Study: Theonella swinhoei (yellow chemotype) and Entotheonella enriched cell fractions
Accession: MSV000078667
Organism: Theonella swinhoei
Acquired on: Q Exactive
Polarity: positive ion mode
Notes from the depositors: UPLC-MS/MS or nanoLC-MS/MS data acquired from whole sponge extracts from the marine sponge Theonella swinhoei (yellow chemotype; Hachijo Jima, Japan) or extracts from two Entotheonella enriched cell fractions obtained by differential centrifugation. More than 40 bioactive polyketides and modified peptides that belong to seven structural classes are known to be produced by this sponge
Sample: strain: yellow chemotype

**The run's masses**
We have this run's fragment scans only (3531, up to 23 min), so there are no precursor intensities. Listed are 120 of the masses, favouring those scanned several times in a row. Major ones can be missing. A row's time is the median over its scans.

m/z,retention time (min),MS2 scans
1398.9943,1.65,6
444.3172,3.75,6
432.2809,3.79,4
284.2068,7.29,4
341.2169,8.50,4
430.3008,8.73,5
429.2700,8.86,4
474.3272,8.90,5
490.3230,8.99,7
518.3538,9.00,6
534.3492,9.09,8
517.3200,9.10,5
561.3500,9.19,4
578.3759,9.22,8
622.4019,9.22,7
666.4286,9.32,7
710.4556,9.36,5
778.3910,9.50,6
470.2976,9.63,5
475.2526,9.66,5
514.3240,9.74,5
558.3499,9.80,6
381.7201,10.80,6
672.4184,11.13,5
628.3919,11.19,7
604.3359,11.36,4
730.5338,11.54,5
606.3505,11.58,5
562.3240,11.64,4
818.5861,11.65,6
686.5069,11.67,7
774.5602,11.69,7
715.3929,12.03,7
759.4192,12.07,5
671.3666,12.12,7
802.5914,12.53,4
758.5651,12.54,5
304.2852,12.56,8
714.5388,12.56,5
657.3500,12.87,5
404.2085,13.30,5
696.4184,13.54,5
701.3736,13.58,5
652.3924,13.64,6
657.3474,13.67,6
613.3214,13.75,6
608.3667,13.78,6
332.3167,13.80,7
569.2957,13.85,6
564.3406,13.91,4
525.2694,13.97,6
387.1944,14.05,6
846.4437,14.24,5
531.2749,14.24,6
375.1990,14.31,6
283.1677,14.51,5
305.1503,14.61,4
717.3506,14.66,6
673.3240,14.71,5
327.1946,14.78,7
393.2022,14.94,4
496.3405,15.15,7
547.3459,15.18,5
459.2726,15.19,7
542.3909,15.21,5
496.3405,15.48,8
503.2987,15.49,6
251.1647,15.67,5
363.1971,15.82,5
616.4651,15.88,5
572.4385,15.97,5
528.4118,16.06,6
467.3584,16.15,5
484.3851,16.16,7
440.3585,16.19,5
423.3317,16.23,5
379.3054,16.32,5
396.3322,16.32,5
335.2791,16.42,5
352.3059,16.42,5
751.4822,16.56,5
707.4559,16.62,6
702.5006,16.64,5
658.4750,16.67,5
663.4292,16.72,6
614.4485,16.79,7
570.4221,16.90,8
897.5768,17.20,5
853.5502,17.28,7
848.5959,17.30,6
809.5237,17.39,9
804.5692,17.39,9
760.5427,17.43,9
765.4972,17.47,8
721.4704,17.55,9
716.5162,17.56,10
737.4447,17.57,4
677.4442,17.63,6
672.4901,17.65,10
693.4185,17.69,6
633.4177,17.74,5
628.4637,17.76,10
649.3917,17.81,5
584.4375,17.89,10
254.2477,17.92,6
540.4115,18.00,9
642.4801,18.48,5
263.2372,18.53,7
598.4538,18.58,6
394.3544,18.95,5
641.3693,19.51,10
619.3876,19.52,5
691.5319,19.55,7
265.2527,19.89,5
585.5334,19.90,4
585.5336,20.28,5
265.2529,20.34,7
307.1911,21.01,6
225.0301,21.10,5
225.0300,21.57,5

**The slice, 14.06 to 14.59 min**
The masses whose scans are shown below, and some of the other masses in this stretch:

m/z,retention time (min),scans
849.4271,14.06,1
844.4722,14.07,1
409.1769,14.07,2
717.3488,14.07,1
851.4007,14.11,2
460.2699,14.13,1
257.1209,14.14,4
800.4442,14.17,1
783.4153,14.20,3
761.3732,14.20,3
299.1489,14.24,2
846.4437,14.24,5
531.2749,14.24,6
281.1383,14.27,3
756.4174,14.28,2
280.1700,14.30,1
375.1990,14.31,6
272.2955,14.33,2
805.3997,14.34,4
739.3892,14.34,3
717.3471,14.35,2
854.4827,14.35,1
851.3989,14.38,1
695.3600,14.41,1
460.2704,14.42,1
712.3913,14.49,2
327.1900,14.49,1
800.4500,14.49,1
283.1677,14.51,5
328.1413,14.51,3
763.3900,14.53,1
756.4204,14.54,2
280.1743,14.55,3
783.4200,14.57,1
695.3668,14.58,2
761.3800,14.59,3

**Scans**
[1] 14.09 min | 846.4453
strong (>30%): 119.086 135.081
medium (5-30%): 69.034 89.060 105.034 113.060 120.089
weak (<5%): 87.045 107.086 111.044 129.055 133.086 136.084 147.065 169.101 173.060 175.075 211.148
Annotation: Best ion formula, uncertain: C48H64NO12+. Another ion of the same compound would help confirm this.
Assigned peaks: 69.034 C4H5O+ | 105.034 C7H5O+ | 107.086 C8H11+ | 113.060 C6H9O2+ | 119.086 C9H11+ | 129.055 C6H9O3+ | 135.081 C9H11O+

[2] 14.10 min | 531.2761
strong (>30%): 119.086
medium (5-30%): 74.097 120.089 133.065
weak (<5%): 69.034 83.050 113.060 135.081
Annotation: Small ions: 119.086 C9H11+, 74.097 C4H12N+. Candidate ion formulas, none certain: C21H43N2O13+, score 0.37.

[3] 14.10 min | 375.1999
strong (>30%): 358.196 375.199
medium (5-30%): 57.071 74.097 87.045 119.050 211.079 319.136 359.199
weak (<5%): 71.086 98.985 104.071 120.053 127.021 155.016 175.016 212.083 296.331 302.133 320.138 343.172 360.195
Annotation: Best ion formula, uncertain: C22H31O3S+. This scan alone may not settle the call.
Ranked candidates for C22H30O3S [M+H]+: 0.22 Cc1cc(O)c(C(C)(C)C)cc1S(=O)c1cc(C(C)(C)C)c(O)cc1C | 0.11 Cc1cc(S(=O)c2cc(C)c(O)c(C(C)(C)C)c2)cc(C(C)(C)C)c1O | 0.67 none of these
Assigned peaks: 57.071 C4H9+ | 87.045 C4H7O2+ | 119.050 C8H7O+ | 155.016 C7H7O2S+ | 211.079 C11H15O2S+ | 319.136 C18H23O3S+ loss of C4H8 | 358.196 C22H30O2S+• | 375.199 C22H31O3S+ (precursor)

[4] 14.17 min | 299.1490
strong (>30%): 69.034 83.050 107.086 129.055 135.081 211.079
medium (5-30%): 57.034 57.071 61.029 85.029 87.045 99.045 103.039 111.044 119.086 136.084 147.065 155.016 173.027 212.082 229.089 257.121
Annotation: Likely formula C15H22O6 ([M+H]+, ion C15H23O6+).
Ranked candidates for C15H22O6 [M+H]+: 0.14 Cc1ccc(C2OCC(O)C(C(O)C(O)CO)O2)cc1C | 0.11 Cc1ccc(C2OC(CO)C(O)C(C(O)CO)O2)cc1C | 0.05 Cc1ccc(C2OCC(O)C(C(O)C(O)CO)O2)c(C)c1 | 0.70 none of these
Assigned peaks: 57.034 C3H5O+ | 57.071 C4H9+ | 61.029 C2H5O2+ | 69.034 C4H5O+ | 83.050 C5H7O+ | 85.029 C4H5O2+ | 87.045 C4H7O2+ | 99.045 C5H7O2+ | 103.039 C4H7O3+ | 107.086 C8H11+ | 111.044 C6H7O2+ | 119.086 C9H11+ | 129.055 C6H9O3+ | 135.081 C9H11O+ | 147.065 C6H11O4+

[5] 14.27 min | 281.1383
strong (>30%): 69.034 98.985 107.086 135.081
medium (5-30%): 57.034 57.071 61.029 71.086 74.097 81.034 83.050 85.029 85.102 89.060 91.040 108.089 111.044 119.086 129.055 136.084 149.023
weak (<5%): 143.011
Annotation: Composition C15H21O5+; not identified further.
Assigned peaks: 57.034 C3H5O+ | 57.071 C4H9+ | 61.029 C2H5O2+ | 69.034 C4H5O+ | 71.086 C5H11+ | 81.034 C5H5O+ | 83.050 C5H7O+ | 85.029 C4H5O2+ | 85.102 C6H13+ | 89.060 C4H9O2+ | 91.040 C3H7O3+ | 107.086 C8H11+ | 111.044 C6H7O2+ | 119.086 C9H11+ | 129.055 C6H9O3+ | 135.081 C9H11O+ | 149.023 C8H5O3+

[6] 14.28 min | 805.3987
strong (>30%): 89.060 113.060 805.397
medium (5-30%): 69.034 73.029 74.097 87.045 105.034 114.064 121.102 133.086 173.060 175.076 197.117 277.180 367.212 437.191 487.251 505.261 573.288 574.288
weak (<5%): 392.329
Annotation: Small ions: 121.102 C9H13+, 89.060 C4H9O2+, 87.045 C4H7O2+, 74.097 C4H12N+, 73.029 C3H5O2+, 69.034 C4H5O+.

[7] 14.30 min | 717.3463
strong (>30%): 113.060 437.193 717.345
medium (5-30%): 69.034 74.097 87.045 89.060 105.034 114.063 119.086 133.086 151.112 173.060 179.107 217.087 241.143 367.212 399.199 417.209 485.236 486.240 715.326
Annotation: Small ions: 119.086 C9H11+, 113.060 C6H9O2+, 89.060 C4H9O2+, 87.045 C4H7O2+, 74.097 C4H12N+, 69.034 C4H5O+.

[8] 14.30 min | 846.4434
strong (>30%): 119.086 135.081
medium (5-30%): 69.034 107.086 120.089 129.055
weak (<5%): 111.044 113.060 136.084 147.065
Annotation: Likely formula C24H30O6 ([2M+NH4]+, ion C48H64NO12+). Another ion of the same compound would help confirm this.
Assigned peaks: 69.034 C4H5O+ | 107.086 C8H11+ | 113.060 C6H9O2+ | 119.086 C9H11+ | 129.055 C6H9O3+ | 135.081 C9H11O+

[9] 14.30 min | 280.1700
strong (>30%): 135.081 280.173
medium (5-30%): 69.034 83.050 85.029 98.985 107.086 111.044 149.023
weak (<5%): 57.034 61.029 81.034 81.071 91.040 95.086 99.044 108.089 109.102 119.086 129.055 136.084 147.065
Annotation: Small ions: 119.086 C9H11+, 107.086 C8H11+, 91.040 C3H7O3+, 83.050 C5H7O+, 81.034 C5H5O+, 69.034 C4H5O+, 61.029 C2H5O2+, 57.034 C3H5O+.

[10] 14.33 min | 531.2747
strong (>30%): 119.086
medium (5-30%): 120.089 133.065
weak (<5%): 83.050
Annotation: Small ions: 119.086 C9H11+. Candidate ion formulas, none certain: C25H43N2O8S+, score 0.13.

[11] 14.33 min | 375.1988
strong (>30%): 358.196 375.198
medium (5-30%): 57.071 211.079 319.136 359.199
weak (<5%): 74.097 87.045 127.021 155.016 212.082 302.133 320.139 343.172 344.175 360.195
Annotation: Mass differences fit C4H8 to 319.136. Small ions: 87.045 C4H7O2+, 57.071 C4H9+.

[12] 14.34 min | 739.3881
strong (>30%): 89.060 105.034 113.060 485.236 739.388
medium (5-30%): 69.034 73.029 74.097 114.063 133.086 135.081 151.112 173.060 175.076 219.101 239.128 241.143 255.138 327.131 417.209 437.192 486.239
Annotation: Small ions: 113.060 C6H9O2+, 89.060 C4H9O2+, 74.097 C4H12N+, 73.029 C3H5O2+, 69.034 C4H5O+.

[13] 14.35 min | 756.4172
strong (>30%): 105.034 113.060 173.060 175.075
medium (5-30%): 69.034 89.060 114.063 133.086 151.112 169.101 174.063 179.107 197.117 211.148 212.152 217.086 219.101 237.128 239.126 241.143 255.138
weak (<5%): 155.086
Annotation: Candidate ion formulas, none certain: C38H62NO14+, score 0.61. Assuming C38H62NO14+: assigned product ions: 255.138 C17H19O2+, 241.143 C13H21O4+, 237.128 C17H17O+, 219.101 C13H15O3+, 217.086 C13H13O3+, 211.148 C16H19+, 197.117 C11H17O3+, 179.107 C11H15O2+, 175.075 C11H11O2+, 173.060 C11H9O2+, 169.101 C13H13+, 155.086 C12H11+, 151.112 C10H15O+, 113.060 C6H9O2+, 105.034 C7H5O+, 89.060 C4H9O2+, 69.034 C4H5O+.

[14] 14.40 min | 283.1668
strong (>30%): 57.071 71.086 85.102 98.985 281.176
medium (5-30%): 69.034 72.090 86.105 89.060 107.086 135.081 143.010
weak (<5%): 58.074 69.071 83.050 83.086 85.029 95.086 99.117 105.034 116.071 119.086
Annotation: Small ions: 107.086 C8H11+, 89.060 C4H9O2+, 85.102 C6H13+, 71.086 C5H11+, 69.034 C4H5O+, 57.071 C4H9+.

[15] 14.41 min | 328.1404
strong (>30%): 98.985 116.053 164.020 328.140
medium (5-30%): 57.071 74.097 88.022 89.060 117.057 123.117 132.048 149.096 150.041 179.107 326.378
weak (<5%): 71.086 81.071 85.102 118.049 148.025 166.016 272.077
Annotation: Small ions: 123.117 C9H15+, 89.060 C4H9O2+, 74.097 C4H12N+, 57.071 C4H9+.

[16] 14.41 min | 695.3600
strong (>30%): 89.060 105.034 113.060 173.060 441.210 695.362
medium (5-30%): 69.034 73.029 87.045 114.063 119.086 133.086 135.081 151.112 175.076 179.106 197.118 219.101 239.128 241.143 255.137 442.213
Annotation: Small ions: 119.086 C9H11+, 89.060 C4H9O2+, 87.045 C4H7O2+, 73.029 C3H5O2+, 69.034 C4H5O+.

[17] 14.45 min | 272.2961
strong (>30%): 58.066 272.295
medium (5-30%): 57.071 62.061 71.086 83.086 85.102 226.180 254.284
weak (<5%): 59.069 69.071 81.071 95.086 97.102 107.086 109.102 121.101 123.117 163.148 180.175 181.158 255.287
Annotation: Composition C17H38NO+; not identified further.
Assigned peaks: 57.071 C4H9+ | 58.066 C3H8N+ | 62.061 C2H8NO+ | 69.071 C5H9+ | 71.086 C5H11+ | 81.071 C6H9+ | 83.086 C6H11+ | 85.102 C6H13+ | 95.086 C7H11+ | 97.102 C7H13+ | 109.102 C8H13+ | 254.284 C17H36N+ loss of H2O | 272.295 C17H38NO+ (precursor)

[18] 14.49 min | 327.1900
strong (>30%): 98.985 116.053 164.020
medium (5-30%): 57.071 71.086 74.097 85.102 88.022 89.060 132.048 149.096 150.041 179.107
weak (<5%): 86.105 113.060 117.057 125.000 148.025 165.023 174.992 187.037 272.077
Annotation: Small ions: 89.060 C4H9O2+, 85.102 C6H13+, 74.097 C4H12N+, 71.086 C5H11+, 57.071 C4H9+.

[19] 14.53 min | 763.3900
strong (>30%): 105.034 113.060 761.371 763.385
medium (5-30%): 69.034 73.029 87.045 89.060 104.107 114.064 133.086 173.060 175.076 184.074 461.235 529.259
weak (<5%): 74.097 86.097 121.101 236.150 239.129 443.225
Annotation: Small ions: 104.107 C5H14NO+, 89.060 C4H9O2+, 87.045 C4H7O2+, 73.029 C3H5O2+, 69.034 C4H5O+.

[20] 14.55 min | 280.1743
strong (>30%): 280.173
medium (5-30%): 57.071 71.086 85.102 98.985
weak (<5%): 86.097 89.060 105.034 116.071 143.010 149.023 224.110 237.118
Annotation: Small ions: 116.071 C5H10NO2+, 89.060 C4H9O2+, 86.097 C5H12N+, 85.102 C6H13+, 71.086 C5H11+, 57.071 C4H9+.

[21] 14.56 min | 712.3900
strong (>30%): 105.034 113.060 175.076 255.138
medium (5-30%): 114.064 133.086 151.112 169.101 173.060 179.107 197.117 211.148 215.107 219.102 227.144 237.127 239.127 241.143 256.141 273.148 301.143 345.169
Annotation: Small ions: 169.101 C13H13+, 113.060 C6H9O2+.

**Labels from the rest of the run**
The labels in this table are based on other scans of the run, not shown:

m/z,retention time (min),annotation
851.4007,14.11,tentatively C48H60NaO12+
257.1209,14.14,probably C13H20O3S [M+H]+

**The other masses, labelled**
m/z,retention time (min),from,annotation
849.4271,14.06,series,"probably a PEG-type polymer or detergent, in a series with steps of C2H4O"
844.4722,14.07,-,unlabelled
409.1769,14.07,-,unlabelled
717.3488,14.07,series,"probably a PEG-type polymer or detergent, in a series with steps of C2H4O"
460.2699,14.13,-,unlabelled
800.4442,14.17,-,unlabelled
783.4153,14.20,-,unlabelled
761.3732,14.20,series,"probably a PEG-type polymer or detergent, in a series with steps of C2H4O"
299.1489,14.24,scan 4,probably C15H22O6 [M+H]+
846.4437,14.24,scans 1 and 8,probably C24H30O6 [2M+NH4]+
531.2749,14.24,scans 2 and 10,unlabelled
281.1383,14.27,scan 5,C15H21O5+
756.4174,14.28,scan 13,unlabelled
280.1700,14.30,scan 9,unlabelled
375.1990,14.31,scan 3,tentatively C22H31O3S+
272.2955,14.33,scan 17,C17H38NO+
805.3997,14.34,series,"probably a PEG-type polymer or detergent, in a series with steps of C2H4O"
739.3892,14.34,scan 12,unlabelled
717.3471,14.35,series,"probably a PEG-type polymer or detergent, in a series with steps of C2H4O"
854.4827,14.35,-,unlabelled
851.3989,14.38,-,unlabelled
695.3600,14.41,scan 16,unlabelled
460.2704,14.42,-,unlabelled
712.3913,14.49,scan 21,unlabelled
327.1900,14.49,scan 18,unlabelled
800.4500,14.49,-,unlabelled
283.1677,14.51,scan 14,unlabelled
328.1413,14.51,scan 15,unlabelled
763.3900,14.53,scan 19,unlabelled
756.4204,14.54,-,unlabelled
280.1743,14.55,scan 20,unlabelled
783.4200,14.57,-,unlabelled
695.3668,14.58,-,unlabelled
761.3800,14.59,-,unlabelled